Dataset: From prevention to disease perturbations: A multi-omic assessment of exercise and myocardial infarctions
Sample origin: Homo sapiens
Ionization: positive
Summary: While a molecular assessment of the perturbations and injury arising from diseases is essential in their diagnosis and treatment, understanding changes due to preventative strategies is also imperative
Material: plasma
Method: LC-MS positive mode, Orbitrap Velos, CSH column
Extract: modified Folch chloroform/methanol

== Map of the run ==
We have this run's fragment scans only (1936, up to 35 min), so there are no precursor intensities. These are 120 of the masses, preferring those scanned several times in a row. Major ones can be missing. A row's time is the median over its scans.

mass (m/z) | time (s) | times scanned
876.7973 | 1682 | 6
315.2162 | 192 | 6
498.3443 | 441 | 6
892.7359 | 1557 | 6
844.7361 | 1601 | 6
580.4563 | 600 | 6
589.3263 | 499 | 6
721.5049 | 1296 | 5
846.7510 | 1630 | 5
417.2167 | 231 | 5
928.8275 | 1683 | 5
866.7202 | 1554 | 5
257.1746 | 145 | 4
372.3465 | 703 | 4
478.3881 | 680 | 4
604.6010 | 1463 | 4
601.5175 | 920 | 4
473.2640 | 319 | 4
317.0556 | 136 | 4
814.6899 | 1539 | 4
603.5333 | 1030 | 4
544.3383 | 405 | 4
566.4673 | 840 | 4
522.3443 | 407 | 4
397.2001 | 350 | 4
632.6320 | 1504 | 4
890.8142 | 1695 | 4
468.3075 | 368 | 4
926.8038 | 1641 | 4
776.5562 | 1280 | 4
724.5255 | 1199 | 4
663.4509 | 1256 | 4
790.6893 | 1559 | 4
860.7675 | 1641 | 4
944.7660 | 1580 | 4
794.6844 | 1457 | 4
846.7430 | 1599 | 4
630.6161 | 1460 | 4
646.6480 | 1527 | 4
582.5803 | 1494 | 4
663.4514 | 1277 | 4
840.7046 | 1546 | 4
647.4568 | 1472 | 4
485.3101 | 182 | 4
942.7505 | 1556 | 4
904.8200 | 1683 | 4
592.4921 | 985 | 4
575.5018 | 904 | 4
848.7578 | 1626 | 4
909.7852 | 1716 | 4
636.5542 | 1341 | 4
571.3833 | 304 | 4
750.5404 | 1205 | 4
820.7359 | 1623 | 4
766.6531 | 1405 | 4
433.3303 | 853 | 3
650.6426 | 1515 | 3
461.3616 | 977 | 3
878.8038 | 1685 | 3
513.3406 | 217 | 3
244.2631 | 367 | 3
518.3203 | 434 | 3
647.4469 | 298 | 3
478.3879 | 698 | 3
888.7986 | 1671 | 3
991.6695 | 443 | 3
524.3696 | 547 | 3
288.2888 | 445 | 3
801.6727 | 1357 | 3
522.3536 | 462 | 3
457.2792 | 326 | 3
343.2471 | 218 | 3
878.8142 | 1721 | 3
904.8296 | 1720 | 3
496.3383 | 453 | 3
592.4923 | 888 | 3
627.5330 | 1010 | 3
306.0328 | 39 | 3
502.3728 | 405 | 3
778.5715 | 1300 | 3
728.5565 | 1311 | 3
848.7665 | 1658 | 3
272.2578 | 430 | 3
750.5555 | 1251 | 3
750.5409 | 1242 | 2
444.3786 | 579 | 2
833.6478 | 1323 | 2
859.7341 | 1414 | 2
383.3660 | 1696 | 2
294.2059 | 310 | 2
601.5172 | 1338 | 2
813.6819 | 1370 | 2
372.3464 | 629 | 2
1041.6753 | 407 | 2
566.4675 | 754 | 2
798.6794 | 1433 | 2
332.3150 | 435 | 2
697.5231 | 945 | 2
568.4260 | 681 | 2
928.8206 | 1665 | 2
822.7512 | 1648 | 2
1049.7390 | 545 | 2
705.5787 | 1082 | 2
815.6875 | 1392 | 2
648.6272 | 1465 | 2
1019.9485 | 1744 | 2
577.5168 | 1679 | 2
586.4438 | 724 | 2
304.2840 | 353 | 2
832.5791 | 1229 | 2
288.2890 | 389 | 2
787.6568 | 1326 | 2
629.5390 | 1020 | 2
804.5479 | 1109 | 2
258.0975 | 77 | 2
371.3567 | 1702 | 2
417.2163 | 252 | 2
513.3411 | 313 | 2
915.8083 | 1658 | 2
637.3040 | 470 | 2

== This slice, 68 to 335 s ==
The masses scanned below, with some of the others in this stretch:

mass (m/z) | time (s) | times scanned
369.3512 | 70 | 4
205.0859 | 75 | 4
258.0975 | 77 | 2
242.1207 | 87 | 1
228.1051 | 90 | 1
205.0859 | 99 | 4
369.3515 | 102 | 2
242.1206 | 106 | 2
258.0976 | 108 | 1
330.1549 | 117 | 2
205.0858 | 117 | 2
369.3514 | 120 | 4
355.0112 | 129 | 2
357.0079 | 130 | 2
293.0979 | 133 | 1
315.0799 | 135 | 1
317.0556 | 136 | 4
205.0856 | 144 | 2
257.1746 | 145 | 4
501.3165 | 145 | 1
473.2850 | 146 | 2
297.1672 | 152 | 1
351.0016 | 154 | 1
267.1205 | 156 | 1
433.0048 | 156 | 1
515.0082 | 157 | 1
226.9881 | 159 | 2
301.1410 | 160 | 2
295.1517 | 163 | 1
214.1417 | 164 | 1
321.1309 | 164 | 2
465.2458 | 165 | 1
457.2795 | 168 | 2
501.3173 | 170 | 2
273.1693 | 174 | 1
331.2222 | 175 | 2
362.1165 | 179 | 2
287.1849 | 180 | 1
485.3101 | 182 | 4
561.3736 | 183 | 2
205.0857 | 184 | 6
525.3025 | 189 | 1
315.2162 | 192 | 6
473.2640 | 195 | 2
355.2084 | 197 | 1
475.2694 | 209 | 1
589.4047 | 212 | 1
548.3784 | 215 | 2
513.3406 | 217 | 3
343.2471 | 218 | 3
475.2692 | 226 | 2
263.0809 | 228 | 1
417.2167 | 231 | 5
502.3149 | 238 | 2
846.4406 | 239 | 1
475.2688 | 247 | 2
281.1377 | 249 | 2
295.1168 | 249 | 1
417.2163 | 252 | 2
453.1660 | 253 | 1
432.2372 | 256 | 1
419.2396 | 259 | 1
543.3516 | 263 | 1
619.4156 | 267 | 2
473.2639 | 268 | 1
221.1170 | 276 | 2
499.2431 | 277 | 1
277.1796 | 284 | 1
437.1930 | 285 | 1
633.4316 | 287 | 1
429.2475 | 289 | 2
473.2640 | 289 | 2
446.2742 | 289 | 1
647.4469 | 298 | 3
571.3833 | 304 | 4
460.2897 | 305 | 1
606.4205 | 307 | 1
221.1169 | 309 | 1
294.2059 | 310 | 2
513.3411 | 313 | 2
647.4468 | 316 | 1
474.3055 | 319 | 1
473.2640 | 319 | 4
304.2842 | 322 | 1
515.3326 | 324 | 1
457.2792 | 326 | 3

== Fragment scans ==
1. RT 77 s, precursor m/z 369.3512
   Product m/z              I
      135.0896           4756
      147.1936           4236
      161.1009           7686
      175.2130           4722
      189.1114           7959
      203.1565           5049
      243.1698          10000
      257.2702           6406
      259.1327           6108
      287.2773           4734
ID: Ion formula C27H45+; adduct and structure open. A better scan would help confirm this. Some main peaks are unassigned, so the spectrum may be mixed.

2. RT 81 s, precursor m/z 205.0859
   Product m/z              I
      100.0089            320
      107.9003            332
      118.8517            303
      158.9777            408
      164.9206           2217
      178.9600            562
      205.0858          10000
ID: Best ion formula, uncertain: C12H13O3+. A better scan would help confirm this.

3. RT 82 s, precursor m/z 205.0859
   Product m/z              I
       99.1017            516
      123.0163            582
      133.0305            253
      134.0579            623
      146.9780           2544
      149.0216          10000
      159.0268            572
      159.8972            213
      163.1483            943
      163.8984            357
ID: Best ion formula, uncertain: C12H13O3+. A better scan would help confirm this. Some main peaks are unassigned, so the spectrum may be mixed.

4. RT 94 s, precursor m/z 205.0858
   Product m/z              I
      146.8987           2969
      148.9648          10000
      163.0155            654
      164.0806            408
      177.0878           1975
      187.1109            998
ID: Best ion formula, uncertain: C12H13O3+. A better scan would help confirm this. Some main peaks are unassigned, so the spectrum may be mixed.

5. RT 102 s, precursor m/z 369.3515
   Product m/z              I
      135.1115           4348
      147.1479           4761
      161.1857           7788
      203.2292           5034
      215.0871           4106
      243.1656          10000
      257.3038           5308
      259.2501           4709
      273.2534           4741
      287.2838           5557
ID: Ion formula C27H45+; adduct and structure open. A better scan would help confirm this. Some main peaks are unassigned, so the spectrum may be mixed.

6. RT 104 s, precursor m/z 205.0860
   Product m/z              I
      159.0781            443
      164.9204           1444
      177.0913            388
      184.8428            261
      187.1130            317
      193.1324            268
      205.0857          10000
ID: Precursor loses CO to 177.0913. Best ion formula, uncertain: C12H13O3+. A better scan would help confirm this.

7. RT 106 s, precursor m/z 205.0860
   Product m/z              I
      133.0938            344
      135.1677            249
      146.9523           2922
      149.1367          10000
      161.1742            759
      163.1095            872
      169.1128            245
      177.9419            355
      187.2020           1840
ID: Best ion formula, uncertain: C12H13O3+. A better scan would help confirm this. Some main peaks are unassigned, so the spectrum may be mixed.

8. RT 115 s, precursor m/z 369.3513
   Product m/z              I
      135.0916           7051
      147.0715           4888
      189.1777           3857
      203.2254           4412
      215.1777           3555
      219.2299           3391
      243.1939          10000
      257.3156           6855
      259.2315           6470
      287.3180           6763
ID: Best ion formula, uncertain: C27H45+. A better scan would help confirm this. Some main peaks are unassigned, so the spectrum may be mixed.

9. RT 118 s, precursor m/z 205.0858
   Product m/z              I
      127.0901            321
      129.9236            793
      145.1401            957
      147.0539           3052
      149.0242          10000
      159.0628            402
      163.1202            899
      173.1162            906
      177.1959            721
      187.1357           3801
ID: Precursor loses C4H8 to 149.0242. Best ion formula, uncertain: C12H13O3+. A better scan would help confirm this.

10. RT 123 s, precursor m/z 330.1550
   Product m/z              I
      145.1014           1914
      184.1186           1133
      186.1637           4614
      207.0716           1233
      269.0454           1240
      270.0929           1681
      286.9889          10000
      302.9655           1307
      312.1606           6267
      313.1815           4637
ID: No confident formula. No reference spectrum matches.

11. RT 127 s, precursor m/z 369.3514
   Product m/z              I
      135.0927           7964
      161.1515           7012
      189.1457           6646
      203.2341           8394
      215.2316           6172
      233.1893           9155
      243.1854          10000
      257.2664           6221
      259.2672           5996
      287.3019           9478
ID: Ion formula C27H45+; adduct and structure open. A better scan would help confirm this. Some main peaks are unassigned, so the spectrum may be mixed.

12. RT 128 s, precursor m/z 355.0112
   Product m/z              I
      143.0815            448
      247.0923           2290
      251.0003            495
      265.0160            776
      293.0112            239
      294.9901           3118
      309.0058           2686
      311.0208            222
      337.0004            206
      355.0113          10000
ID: Precursor loses CH2O2 to 309.0058, C2H4O2 to 294.9901. Low-mass fragments fit 143.0815 C6H11N2O2+. No confident formula. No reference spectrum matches.

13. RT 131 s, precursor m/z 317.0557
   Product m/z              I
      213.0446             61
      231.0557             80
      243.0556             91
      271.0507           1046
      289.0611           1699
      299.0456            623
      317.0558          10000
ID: Precursor loses H2O to 299.0456, CO to 289.0611, CH2O2 to 271.0507. Formula candidates: C13H14N2NaO4S+ 0.55. If right, neutral C13H14N2O4S, [M+Na]+. Under C13H14N2NaO4S+: fragment formulas: 289.0611 C12H14N2NaO3S+, 271.0507 C12H12N2NaO2S+. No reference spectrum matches.

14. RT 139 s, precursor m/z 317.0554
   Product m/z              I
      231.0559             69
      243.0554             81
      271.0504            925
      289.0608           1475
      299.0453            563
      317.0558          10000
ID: Precursor loses H2O to 299.0453, CO to 289.0608, CH2O2 to 271.0504. Formula candidates: C13H14N2NaO4S+ 0.45. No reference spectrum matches.

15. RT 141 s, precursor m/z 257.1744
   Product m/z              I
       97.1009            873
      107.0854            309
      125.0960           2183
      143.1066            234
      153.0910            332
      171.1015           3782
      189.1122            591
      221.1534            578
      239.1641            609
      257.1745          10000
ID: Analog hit: Azelaic acid | O=C(O)CCCCCCCC(=O)O | [M+H]+ | delta +68.0626 | +C5H8. Ion C14H25O4+, neutral C14H24O4. Treat the relationship as a lead only.

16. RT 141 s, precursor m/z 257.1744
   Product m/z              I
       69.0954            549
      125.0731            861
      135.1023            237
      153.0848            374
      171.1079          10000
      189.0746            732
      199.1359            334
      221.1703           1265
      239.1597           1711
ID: Ion formula C14H25O4+; adduct and structure open. A better scan would help confirm this. Some main peaks are unassigned, so the spectrum may be mixed.

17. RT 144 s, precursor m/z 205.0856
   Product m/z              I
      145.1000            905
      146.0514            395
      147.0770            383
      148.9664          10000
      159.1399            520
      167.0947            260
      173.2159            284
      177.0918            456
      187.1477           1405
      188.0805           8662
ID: Best ion formula, uncertain: C12H13O3+. A better scan would help confirm this. Some main peaks are unassigned, so the spectrum may be mixed.

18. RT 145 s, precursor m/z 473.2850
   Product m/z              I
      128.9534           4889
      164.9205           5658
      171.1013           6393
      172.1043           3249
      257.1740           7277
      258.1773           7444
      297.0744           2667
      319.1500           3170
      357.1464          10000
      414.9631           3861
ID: Low-mass fragments fit 171.1013 C9H15O3+. No confident formula. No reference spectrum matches.

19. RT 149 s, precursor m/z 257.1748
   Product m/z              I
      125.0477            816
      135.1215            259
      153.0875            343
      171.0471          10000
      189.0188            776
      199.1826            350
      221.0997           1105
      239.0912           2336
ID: Ion formula C14H25O4+; adduct and structure open. A better scan would help confirm this. Some main peaks are unassigned, so the spectrum may be mixed.

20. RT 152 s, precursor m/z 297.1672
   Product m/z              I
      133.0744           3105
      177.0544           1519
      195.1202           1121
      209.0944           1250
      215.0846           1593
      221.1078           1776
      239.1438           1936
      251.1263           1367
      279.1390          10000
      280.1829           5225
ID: Precursor loses C2H6O to 251.1263. No confident formula. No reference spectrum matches.

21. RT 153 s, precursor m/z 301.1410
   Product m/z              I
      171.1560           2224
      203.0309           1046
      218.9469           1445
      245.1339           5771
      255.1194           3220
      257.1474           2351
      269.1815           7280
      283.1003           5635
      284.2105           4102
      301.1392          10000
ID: Best ion formula, uncertain: C16H22NaO4+. This ion alone may not settle the call. Some main peaks are unassigned, so the spectrum may be mixed.

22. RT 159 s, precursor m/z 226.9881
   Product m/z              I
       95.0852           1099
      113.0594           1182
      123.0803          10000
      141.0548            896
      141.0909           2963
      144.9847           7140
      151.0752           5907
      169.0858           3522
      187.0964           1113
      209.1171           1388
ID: Likely salt cluster ion: C4H7O5Na4+. A better scan would help confirm this.

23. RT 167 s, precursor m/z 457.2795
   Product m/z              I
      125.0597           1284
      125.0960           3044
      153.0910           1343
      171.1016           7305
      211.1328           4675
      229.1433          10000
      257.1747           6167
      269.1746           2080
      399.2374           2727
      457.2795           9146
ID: Fragments: 399.2374 C21H35O7+, 257.1747 C14H25O4+, 229.1433 C12H21O4+, 211.1328 C12H19O3+, 171.1016 C9H15O3+, 125.0960 C8H13O+. Best ion formula, uncertain: C24H41O8+.

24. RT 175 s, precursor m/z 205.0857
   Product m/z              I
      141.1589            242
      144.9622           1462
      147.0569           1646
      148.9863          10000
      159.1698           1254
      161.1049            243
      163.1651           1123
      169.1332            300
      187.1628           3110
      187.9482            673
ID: Best ion formula, uncertain: C12H13O3+. A better scan would help confirm this. Some main peaks are unassigned, so the spectrum may be mixed.

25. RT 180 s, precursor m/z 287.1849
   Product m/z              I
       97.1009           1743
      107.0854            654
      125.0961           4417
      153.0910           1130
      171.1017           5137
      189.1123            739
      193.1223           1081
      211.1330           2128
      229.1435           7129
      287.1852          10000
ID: Formula C15H26O5 ([M+H]+), rings plus double bonds: 3. No structure assigned.

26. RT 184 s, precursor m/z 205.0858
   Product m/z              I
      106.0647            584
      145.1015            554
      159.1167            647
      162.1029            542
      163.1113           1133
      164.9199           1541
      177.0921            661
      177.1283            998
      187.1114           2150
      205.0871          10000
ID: Precursor loses CO to 177.0921. Best ion formula, uncertain: C12H13O3+. A better scan would help confirm this.

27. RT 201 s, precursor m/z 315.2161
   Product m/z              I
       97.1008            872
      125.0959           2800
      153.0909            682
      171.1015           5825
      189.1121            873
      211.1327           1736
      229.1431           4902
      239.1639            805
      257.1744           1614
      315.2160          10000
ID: Formula C17H30O5 ([M+H]+), rings plus double bonds: 3. No structure assigned.

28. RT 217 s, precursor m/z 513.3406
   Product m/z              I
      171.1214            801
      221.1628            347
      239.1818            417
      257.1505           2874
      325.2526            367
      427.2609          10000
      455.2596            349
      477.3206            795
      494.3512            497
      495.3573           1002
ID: Best ion formula, uncertain: C28H49O8+. A better scan would help confirm this. Some main peaks are unassigned, so the spectrum may be mixed.

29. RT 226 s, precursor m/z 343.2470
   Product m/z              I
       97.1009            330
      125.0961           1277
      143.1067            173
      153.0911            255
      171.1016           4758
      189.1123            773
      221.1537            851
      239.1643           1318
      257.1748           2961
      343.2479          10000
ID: C19H35O5+ fits the precursor's mass; [M+H]+ of C19H34O5. Structure not assigned.

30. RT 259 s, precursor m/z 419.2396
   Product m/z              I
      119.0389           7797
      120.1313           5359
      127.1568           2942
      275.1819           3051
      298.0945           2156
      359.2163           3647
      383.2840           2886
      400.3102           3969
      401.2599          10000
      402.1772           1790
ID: Best ion formula, uncertain: C22H36NaO6+.

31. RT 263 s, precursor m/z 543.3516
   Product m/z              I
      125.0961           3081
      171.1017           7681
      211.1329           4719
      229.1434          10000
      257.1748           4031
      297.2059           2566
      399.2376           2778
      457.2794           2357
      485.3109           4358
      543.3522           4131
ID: Level 4: C29H50O9 | [M+H]+.

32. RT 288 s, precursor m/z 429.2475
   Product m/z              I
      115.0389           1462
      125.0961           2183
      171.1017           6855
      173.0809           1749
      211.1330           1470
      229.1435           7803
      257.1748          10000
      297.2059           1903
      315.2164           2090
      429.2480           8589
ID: Precursor loses C5H8O4 to 297.2059. Ion C22H37O8+, likely [M+H]+ of C22H36O8; structure open.

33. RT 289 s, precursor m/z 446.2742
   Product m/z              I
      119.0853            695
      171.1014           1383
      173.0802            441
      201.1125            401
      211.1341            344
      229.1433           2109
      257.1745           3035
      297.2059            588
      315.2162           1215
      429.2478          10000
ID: Appears at about the same time as scan 32, and together they fit one molecule, C22H36O8, as [M+H]+ there and [M+NH4]+ here. The ion is then C22H40NO8+.

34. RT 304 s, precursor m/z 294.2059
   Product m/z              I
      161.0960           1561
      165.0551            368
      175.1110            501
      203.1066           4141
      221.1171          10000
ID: Fragments: 221.1171 C13H17O3+, 175.1110 C12H15O+, 161.0960 C11H13O+. Ion formula C17H28NO3+; adduct and structure open.

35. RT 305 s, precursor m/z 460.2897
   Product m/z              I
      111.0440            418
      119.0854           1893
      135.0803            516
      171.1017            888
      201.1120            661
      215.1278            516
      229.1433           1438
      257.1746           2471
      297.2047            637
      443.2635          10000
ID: Precursor loses NH3 to 443.2635. Formula candidates: C23H42NO8+ 0.88. If right, neutral C23H38O8, [M+NH4]+. Under C23H42NO8+: assigned ions: 443.2635 C23H39O8+, 257.1746 C14H25O4+, 229.1433 C12H21O4+, 201.1120 C10H17O4+, 171.1017 C9H15O3+, 119.0854 C9H11+. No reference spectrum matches.

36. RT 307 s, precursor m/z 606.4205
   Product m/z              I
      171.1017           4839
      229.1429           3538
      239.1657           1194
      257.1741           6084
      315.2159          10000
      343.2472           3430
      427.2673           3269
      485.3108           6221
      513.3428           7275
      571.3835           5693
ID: Precursor loses H2O + NH3 to 571.3835. Assigned ions: 571.3835 C31H55O9+, 513.3428 C28H49O8+, 315.2159 C17H31O5+, 257.1741 C14H25O4+. Ion C31H60NO10+, likely [M+NH4]+ of C31H56O10; structure open.

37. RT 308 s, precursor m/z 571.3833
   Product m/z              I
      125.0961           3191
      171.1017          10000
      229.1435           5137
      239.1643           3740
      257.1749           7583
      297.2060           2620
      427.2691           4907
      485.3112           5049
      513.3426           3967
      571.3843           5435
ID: Appears at about the same time as scan 36, and the two masses fit one molecule, C31H56O10, as [M+NH4]+ there and [M+H-H2O]+ here. The ion is then C31H55O9+.

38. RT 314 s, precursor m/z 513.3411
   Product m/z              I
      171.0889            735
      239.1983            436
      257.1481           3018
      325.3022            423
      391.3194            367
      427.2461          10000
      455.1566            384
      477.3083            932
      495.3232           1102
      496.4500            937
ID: Best ion formula, uncertain: C28H49O8+. A better scan would help confirm this. Some main peaks are unassigned, so the spectrum may be mixed.

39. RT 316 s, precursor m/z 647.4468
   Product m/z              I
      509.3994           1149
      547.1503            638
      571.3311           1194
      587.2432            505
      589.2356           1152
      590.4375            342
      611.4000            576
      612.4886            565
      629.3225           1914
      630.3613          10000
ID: Best ion formula, uncertain: C36H64NaO8+. Some main peaks are unassigned, so the spectrum may be mixed.

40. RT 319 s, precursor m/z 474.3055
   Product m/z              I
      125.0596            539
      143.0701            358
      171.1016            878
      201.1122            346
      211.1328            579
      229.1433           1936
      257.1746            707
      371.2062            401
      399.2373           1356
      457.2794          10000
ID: Precursor loses NH3 to 457.2794. Low-mass fragments fit 171.1016 C9H15O3+, 125.0596 C7H9O2+. Formula candidates: C24H44NO8+ 0.87. If right, neutral C24H40O8, [M+NH4]+. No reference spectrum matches.

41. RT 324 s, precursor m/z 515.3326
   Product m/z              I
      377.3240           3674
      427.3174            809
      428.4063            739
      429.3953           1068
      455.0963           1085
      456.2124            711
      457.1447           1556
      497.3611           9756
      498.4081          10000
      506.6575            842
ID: Best ion formula, uncertain: C29H48NaO6+. A better scan would help confirm this. Some main peaks are unassigned, so the spectrum may be mixed.

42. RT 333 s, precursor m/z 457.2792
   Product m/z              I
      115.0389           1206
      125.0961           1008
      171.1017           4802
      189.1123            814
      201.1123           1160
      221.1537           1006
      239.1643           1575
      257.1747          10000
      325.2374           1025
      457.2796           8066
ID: Precursor loses C5H8O4 to 325.2374. Best ion formula, uncertain: C24H41O8+.
Chance of each structure for C24H40O8 [M+H]+: CC1(C)COC(=O)CCCCCCCC(=O)OCC(C)(C)COC(=O)CCCC(=O)OC1 (in silico) (0.10) | none of these (0.90)

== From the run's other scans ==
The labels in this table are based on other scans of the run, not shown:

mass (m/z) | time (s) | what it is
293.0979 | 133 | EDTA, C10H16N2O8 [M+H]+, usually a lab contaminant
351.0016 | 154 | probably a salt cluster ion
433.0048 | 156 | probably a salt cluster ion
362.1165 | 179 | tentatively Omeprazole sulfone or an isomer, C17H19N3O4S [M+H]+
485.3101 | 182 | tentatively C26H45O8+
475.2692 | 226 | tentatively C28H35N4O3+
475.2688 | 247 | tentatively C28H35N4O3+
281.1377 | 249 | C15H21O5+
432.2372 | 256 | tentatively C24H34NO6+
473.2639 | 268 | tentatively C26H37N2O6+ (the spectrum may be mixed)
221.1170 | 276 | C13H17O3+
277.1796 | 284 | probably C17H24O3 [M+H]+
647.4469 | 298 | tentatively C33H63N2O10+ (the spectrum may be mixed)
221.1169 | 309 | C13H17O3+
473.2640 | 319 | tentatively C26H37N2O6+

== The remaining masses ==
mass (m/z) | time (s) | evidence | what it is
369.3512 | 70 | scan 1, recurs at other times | probably C27H45+ (the spectrum may be mixed) (perhaps background, or a peak's tail)
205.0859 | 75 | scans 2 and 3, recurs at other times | tentatively C12H13O3+ (perhaps background, or a peak's tail)
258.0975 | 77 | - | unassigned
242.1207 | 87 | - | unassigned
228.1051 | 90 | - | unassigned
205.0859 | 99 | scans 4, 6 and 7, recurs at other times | tentatively C12H13O3+ (the spectrum may be mixed) (perhaps background, or a peak's tail)
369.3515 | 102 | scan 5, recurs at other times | probably C27H45+ (the spectrum may be mixed) (perhaps background, or a peak's tail)
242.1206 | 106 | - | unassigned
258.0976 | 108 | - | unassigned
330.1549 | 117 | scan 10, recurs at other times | unassigned (perhaps background, or a peak's tail)
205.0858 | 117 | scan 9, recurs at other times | tentatively C12H13O3+ (perhaps background, or a peak's tail)
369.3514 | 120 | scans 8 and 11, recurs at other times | tentatively C27H45+ (the spectrum may be mixed) (perhaps background, or a peak's tail)
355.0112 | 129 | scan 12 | unassigned
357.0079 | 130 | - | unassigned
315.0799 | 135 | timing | probably [M+Na]+ of the molecule that gives 293.0979 (EDTA), usually a lab contaminant
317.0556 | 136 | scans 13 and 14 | unassigned
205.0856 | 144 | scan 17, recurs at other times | tentatively C12H13O3+ (the spectrum may be mixed) (perhaps background, or a peak's tail)
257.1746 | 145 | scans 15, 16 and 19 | probably C14H24O4 [M+H]+
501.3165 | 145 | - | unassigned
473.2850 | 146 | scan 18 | unassigned
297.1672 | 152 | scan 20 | unassigned
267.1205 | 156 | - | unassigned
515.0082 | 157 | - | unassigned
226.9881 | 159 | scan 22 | probably a salt cluster ion
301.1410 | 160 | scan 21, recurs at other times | tentatively C16H22NaO4+ (the spectrum may be mixed) (perhaps background, or a peak's tail)
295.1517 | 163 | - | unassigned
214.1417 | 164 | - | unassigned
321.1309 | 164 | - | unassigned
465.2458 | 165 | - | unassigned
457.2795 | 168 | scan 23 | tentatively C24H41O8+
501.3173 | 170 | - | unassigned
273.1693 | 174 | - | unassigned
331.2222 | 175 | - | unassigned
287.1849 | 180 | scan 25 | probably C15H26O5 [M+H]+
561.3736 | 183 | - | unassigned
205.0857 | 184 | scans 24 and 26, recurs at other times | tentatively C12H13O3+ (the spectrum may be mixed) (perhaps background, or a peak's tail)
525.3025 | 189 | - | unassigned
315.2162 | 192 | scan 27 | probably C17H30O5 [M+H]+
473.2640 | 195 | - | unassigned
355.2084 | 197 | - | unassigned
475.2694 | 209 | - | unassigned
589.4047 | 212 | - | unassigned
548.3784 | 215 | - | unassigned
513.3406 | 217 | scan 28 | tentatively C28H49O8+ (the spectrum may be mixed)
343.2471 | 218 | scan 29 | probably C19H34O5 [M+H]+
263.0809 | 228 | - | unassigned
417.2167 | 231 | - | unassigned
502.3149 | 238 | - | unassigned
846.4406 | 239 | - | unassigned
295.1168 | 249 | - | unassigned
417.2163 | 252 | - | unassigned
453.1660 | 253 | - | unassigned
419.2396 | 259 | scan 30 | tentatively C22H36NaO6+
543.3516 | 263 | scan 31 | probably C29H50O9 [M+H]+
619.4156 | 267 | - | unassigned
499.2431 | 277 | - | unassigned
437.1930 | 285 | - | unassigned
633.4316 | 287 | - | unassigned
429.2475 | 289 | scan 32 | probably C22H36O8 [M+H]+
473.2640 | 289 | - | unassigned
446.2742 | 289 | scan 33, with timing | probably [M+NH4]+ of the molecule that gives 429.2475 (C22H36O8)
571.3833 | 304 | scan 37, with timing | probably [M+H-H2O]+ of the molecule that gives 606.4205 (C31H56O10)
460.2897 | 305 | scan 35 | unassigned
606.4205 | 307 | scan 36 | probably C31H56O10 [M+NH4]+
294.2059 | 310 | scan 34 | C17H28NO3+
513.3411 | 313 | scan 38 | tentatively C28H49O8+ (the spectrum may be mixed)
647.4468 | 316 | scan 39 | tentatively C36H64NaO8+ (the spectrum may be mixed)
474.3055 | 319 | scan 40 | unassigned
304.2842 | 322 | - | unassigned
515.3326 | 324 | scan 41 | tentatively C29H48NaO6+ (the spectrum may be mixed)
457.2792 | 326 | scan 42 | tentatively C24H41O8+

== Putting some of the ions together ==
- At 133 s, 2 masses probably come from one molecule, EDTA (C10H16N2O8), usually a lab contaminant: 293.0979 [M+H]+ and 315.0799 [M+Na]+.
- At 289 s, 2 masses probably come from one molecule, C22H36O8: 429.2475 [M+H]+ and 446.2742 [M+NH4]+.
- At 307 s, 2 masses probably come from one molecule, C31H56O10: 606.4205 [M+NH4]+ and 571.3833 [M+H-H2O]+.